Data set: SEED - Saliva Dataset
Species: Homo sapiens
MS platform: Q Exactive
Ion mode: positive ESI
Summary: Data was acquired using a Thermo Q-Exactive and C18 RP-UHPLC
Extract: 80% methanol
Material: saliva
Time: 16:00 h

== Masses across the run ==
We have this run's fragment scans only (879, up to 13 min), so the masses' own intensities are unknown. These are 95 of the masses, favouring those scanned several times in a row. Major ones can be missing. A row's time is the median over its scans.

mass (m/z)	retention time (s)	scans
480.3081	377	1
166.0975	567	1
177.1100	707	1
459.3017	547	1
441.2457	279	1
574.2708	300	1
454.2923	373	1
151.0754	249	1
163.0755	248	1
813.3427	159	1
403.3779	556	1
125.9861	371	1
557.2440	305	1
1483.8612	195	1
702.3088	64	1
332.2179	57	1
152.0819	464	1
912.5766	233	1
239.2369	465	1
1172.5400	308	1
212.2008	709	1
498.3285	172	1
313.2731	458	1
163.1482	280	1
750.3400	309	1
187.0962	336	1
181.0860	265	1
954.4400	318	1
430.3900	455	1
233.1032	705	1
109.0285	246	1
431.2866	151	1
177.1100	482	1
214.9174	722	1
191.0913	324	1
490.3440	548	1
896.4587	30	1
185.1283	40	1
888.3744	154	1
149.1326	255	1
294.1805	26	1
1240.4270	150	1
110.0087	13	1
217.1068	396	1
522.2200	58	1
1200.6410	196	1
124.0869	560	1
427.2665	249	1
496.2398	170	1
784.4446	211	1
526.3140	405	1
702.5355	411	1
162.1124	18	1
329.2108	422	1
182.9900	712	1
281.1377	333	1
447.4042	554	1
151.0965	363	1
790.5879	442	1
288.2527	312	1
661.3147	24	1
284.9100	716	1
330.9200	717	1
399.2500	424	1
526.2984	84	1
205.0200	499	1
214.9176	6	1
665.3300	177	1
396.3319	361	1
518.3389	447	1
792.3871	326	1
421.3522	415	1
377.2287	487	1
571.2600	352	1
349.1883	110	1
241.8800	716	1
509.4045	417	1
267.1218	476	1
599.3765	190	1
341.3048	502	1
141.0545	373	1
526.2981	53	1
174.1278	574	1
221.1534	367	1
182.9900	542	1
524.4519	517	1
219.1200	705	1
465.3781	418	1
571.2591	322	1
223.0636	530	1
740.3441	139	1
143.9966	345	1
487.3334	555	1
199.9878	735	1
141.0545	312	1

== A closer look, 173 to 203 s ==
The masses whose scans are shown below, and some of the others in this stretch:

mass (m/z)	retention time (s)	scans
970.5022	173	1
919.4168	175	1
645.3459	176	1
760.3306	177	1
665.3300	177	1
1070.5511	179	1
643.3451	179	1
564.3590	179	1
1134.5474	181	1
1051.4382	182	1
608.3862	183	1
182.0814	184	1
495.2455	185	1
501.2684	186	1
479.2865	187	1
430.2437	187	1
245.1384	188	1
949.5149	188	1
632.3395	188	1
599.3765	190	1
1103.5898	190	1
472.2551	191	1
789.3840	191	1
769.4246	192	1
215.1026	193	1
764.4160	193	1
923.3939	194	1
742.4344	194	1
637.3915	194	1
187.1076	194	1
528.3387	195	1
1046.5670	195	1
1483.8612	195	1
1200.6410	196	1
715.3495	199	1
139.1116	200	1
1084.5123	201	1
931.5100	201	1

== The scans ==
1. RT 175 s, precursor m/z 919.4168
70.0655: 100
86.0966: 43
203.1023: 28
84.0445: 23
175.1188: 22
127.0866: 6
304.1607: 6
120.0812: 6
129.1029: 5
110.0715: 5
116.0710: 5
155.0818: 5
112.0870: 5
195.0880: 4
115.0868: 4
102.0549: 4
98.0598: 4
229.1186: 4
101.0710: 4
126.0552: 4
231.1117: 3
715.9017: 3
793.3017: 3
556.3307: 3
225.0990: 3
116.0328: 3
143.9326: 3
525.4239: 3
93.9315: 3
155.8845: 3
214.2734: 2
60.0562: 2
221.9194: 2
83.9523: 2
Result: Small ions: 129.1029 C6H13N2O+, 127.0866 C6H11N2O+, 120.0812 C8H10N+, 116.0710 C5H10NO2+, 86.0966 C5H12N+, 84.0445 C4H6NO+, 70.0655 C4H8N+.

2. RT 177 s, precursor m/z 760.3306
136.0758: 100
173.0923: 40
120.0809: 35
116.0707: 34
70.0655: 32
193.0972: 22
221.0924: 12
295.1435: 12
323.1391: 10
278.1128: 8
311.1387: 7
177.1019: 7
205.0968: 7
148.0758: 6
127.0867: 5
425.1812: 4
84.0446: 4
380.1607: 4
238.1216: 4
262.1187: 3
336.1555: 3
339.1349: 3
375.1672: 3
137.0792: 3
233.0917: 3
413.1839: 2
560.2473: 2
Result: Small ions: 173.0923 C7H13N2O3+, 136.0758 C8H10NO+, 120.0809 C8H10N+, 116.0707 C5H10NO2+, 70.0655 C4H8N+.

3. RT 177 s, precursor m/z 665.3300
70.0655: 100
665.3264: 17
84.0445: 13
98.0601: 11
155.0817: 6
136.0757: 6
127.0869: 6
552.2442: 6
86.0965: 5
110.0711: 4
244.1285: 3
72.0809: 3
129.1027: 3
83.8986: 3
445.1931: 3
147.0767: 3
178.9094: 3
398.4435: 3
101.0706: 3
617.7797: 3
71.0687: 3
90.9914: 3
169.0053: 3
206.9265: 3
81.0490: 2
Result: Likely formula C32H46N6O8 ([M+Na]+, ion C32H46N6NaO8+). A better scan would help confirm this. Estimated probability 0.77.
Peaks: m/z 70.0655 C4H8N+; m/z 84.0445 C4H6NO+; m/z 86.0965 C5H12N+; m/z 98.0601 C5H8NO+; m/z 127.0869 C6H11N2O+; m/z 136.0757 C8H10NO+; m/z 155.0817 C7H11N2O2+; m/z 665.3264 C32H46N6NaO8+ precursor
Possible structures for C32H46N6O8 [M+Na]+ (probability): CCC(C)C(NC(=O)C1CCCN1C(=O)CNC(=O)C1CCCN1C(=O)C1CCCN1C(=O)C(N)Cc1ccc(O)cc1)C(=O)O (in silico): 0.06; CC(C)CC(NC(=O)C1CCCN1C(=O)CNC(=O)C1CCCN1C(=O)C1CCCN1C(=O)C(N)Cc1ccc(O)cc1)C(=O)O (in silico): 0.04; something else: 0.90

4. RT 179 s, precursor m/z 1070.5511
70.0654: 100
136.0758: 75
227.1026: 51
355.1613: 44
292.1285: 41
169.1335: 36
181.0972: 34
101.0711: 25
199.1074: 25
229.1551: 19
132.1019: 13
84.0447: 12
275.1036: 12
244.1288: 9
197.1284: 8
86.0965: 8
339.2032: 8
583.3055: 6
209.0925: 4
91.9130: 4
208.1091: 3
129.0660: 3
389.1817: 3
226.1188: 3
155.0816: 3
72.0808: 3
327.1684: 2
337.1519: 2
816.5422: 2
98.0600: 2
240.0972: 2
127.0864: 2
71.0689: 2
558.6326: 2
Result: Small ions: 136.0758 C8H10NO+, 132.1019 C6H14NO2+, 101.0711 C4H9N2O+, 86.0965 C5H12N+, 84.0447 C4H6NO+, 70.0654 C4H8N+.

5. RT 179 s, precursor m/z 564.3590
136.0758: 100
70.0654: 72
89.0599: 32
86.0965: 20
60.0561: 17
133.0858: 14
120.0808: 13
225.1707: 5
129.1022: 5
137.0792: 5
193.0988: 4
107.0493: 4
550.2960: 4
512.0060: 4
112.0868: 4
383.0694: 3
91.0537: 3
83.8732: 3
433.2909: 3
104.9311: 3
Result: Ion formula C24H54NO13+; adduct and structure open. A better scan would help confirm this. Estimated probability 0.96.
Peaks: m/z 89.0599 C4H9O2+; m/z 133.0858 C6H13O3+

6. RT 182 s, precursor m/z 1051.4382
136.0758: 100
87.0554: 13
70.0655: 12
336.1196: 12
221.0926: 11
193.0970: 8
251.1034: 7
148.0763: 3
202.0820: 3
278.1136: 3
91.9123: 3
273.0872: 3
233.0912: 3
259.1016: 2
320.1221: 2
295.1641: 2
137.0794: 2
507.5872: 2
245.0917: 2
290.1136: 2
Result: Small ions: 136.0758 C8H10NO+, 87.0554 C3H7N2O+, 70.0655 C4H8N+.

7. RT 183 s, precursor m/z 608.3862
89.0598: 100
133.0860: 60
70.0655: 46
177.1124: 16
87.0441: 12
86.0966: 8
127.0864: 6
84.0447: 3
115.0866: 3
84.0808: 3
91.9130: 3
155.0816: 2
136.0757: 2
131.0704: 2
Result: Best ion formula, uncertain: C26H58NO14+. Estimated probability 0.78.
Peaks: m/z 87.0441 C4H7O2+; m/z 89.0598 C4H9O2+; m/z 133.0860 C6H13O3+; m/z 177.1124 C8H17O4+

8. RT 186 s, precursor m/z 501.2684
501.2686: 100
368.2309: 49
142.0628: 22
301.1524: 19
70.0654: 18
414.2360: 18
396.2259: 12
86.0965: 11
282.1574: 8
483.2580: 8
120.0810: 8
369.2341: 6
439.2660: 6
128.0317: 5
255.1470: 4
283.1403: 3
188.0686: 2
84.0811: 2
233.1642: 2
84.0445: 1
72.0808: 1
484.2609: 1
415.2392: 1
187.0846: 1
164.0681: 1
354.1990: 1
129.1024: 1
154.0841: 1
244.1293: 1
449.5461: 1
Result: Best ion formula, uncertain: C24H38N4NaO6+. Estimated probability 0.51.
Peaks: m/z 70.0654 C4H8N+; m/z 86.0965 C5H12N+; m/z 120.0810 C8H10N+; m/z 128.0317 C3H7NNaO3+; m/z 142.0628 C8H9NNa+; m/z 255.1470 C14H20N2NaO+; m/z 282.1574 C15H21N3NaO+; m/z 283.1403 C12H19N4O4+; m/z 301.1524 C15H22N2NaO3+; m/z 368.2309 C20H31N3NaO2+; m/z 396.2259 C21H31N3NaO3+; m/z 414.2360 C21H33N3NaO4+ (C3H5NO2 lost); m/z 483.2580 C24H36N4NaO5+ (H2O lost); m/z 501.2686 C24H38N4NaO6+ precursor

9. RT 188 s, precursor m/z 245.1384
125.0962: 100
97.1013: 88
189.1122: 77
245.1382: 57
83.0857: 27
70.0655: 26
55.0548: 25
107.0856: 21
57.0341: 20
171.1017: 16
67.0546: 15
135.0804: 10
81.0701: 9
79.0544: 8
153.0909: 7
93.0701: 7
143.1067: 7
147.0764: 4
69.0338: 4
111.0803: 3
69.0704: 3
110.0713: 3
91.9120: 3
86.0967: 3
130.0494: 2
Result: Precursor loses C6H10O5 to 83.0857. Small ions: 171.1017 C9H15O3+, 143.1067 C8H15O2+, 125.0962 C8H13O+, 107.0856 C8H11+, 97.1013 C7H13+, 93.0701 C7H9+, 83.0857 C6H11+, 81.0701 C6H9+, 79.0544 C6H7+, 70.0655 C4H8N+, 67.0546 C5H7+, 57.0341 C3H5O+, 55.0548 C4H7+.

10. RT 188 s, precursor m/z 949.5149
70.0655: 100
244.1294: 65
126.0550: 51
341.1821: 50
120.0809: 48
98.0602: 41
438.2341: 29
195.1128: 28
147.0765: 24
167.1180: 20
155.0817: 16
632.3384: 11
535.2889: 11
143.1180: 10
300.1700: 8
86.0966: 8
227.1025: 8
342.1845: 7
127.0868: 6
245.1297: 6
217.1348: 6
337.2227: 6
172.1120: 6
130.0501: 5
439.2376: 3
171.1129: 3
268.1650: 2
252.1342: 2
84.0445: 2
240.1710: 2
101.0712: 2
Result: Best ion formula, uncertain: C47H69N10O11+. Estimated probability 0.54.
Peaks: m/z 70.0655 C4H8N+; m/z 86.0966 C5H12N+; m/z 98.0602 C5H8NO+; m/z 120.0809 C8H10N+; m/z 126.0550 C6H8NO2+; m/z 127.0868 C6H11N2O+; m/z 130.0501 C5H8NO3+; m/z 143.1180 C7H15N2O+; m/z 147.0765 C5H11N2O3+; m/z 155.0817 C7H11N2O2+; m/z 167.1180 C9H15N2O+; m/z 172.1120 C12H14N+; m/z 195.1128 C10H15N2O2+; m/z 227.1025 C10H15N2O4+; m/z 245.1297 C14H17N2O2+; m/z 300.1700 C17H22N3O2+

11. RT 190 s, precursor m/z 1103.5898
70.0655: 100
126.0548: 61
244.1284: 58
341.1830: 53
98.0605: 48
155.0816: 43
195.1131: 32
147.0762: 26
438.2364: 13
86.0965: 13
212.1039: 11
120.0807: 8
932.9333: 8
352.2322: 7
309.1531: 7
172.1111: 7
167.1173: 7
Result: Small ions: 155.0816 C7H11N2O2+, 147.0762 C5H11N2O3+, 120.0807 C8H10N+, 98.0605 C5H8NO+, 86.0965 C5H12N+, 70.0655 C4H8N+.

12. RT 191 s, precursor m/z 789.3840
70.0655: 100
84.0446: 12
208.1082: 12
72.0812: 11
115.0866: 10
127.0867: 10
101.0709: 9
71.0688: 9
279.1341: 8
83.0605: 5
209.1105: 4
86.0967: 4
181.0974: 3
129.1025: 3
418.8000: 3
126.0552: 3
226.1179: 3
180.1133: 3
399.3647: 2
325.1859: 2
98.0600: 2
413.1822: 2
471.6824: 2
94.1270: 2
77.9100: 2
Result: Small ions: 127.0867 C6H11N2O+, 115.0866 C5H11N2O+, 101.0709 C4H9N2O+, 84.0446 C4H6NO+, 83.0605 C4H7N2+, 72.0812 C4H10N+, 70.0655 C4H8N+.

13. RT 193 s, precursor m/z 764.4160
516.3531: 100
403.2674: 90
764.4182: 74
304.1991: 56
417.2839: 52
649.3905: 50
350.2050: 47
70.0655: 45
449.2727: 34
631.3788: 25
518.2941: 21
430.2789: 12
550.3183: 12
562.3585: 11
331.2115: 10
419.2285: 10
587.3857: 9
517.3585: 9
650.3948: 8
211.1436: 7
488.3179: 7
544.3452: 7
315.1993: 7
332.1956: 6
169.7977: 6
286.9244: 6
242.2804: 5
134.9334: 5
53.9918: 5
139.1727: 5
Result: Likely formula C34H59N7O11 ([M+Na]+, ion C34H59N7NaO11+). Estimated probability 0.81.
Peaks: m/z 70.0655 C4H8N+; m/z 211.1436 C11H19N2O2+; m/z 764.4182 C34H59N7NaO11+ precursor

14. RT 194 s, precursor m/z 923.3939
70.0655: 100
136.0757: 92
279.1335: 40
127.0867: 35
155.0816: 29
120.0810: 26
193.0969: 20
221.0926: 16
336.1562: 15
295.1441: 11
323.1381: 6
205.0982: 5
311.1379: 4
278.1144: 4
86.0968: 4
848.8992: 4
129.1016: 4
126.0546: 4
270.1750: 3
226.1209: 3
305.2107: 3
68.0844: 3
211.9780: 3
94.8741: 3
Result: Likely formula C47H54N8O12 ([M+H]+, ion C47H55N8O12+). Estimated probability 0.90. Class: Polypeptides.
Peaks: m/z 70.0655 C4H8N+; m/z 120.0810 C8H10N+; m/z 127.0867 C6H11N2O+; m/z 136.0757 C8H10NO+; m/z 155.0816 C7H11N2O2+; m/z 193.0969 C10H13N2O2+; m/z 205.0982 C11H13N2O2+; m/z 221.0926 C11H13N2O3+; m/z 279.1335 C14H19N2O4+; m/z 295.1441 C18H19N2O2+

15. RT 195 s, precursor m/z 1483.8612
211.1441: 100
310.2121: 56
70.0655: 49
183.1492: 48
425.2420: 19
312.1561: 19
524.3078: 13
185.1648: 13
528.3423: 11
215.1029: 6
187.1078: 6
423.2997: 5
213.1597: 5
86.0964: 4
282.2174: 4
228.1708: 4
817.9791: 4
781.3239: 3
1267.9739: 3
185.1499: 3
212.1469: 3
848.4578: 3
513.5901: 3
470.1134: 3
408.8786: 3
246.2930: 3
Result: Likely formula C34H59N7O11 ([2M+H]+, ion C68H119N14O22+). Another ion of the same compound would help confirm this. Estimated probability 0.73.
Peaks: m/z 70.0655 C4H8N+; m/z 86.0964 C5H12N+; m/z 183.1492 C10H19N2O+; m/z 185.1648 C10H21N2O+; m/z 187.1078 C8H15N2O3+; m/z 211.1441 C11H19N2O2+; m/z 213.1597 C11H21N2O2+; m/z 215.1029 C9H15N2O4+; m/z 282.2174 C15H28N3O2+; m/z 310.2121 C16H28N3O3+

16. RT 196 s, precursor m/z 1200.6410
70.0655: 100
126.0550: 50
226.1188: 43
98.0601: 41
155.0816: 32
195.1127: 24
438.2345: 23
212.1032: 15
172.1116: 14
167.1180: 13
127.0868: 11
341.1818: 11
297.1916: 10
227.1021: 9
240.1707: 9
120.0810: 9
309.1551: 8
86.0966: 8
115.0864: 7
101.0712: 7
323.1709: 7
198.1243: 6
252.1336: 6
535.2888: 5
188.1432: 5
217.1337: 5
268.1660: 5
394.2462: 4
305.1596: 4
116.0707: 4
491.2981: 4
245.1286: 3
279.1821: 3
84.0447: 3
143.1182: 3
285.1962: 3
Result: Best ion formula, uncertain: C59H86N13O14+. Estimated probability 0.53.
Peaks: m/z 70.0655 C4H8N+; m/z 86.0966 C5H12N+; m/z 98.0601 C5H8NO+; m/z 101.0712 C4H9N2O+; m/z 115.0864 C5H11N2O+; m/z 120.0810 C8H10N+; m/z 126.0550 C6H8NO2+; m/z 127.0868 C6H11N2O+; m/z 155.0816 C7H11N2O2+; m/z 167.1180 C9H15N2O+; m/z 172.1116 C12H14N+; m/z 188.1432 C13H18N+; m/z 195.1127 C10H15N2O2+; m/z 198.1243 C9H16N3O2+; m/z 212.1032 C9H14N3O3+; m/z 217.1337 C13H17N2O+; m/z 226.1188 C10H16N3O3+; m/z 227.1021 C10H15N2O4+; m/z 240.1707 C12H22N3O2+; m/z 252.1336 C12H18N3O3+; m/z 268.1660 C13H22N3O3+

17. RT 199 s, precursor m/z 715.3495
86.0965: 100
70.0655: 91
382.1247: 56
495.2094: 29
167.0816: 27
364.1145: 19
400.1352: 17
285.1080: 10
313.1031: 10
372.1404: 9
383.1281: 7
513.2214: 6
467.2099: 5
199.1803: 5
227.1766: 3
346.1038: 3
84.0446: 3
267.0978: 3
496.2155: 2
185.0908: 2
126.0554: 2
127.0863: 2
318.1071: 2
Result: Small ions: 167.0816 C8H11N2O2+, 86.0965 C5H12N+, 70.0655 C4H8N+.

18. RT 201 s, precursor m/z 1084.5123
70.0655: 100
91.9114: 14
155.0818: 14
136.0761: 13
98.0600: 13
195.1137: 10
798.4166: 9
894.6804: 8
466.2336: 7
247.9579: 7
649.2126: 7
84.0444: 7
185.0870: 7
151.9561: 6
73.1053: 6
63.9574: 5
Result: Small ions: 155.0818 C7H11N2O2+, 136.0761 C8H10NO+, 98.0600 C5H8NO+, 84.0444 C4H6NO+, 70.0655 C4H8N+.

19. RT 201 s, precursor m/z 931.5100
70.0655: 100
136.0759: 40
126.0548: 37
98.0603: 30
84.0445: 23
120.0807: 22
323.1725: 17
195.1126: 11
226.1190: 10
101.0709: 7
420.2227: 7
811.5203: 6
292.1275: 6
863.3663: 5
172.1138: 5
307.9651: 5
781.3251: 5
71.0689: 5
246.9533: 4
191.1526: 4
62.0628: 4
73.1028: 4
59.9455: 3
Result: Small ions: 136.0759 C8H10NO+, 120.0807 C8H10N+, 101.0709 C4H9N2O+, 98.0603 C5H8NO+, 84.0445 C4H6NO+, 70.0655 C4H8N+.

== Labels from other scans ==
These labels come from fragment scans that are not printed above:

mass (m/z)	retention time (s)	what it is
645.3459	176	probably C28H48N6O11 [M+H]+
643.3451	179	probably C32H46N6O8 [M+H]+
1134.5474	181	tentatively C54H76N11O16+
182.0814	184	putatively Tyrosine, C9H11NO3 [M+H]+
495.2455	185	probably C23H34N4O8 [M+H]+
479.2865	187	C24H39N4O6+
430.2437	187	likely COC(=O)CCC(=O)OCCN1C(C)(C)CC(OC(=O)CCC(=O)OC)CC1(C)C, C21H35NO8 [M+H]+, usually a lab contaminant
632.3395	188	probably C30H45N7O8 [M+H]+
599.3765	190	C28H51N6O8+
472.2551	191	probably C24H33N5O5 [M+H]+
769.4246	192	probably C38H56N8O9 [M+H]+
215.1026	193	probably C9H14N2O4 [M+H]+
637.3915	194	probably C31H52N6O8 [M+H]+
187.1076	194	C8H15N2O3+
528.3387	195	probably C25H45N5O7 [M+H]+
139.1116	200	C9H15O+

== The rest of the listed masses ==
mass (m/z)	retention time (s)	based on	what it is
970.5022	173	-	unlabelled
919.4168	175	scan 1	unlabelled
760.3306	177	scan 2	unlabelled
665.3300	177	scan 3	probably C32H46N6O8 [M+Na]+
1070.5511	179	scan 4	unlabelled
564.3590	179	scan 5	probably C24H54NO13+
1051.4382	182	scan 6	unlabelled
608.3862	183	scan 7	tentatively C26H58NO14+
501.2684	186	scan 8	tentatively C24H38N4NaO6+
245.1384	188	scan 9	unlabelled
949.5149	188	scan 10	tentatively C47H69N10O11+
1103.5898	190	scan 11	unlabelled
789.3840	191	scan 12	unlabelled
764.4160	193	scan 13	probably C34H59N7O11 [M+Na]+
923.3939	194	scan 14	probably C47H54N8O12 [M+H]+
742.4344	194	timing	probably [M+H]+ of the molecule that gives 764.4160 (C34H59N7O11)
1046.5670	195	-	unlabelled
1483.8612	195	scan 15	probably C34H59N7O11 [2M+H]+
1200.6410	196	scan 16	tentatively C59H86N13O14+
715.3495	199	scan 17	unlabelled
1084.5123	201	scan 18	unlabelled
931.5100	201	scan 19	unlabelled

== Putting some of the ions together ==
- At 193 s, 2 masses probably come from one molecule, C34H59N7O11: 764.4160 [M+Na]+ and 742.4344 [M+H]+.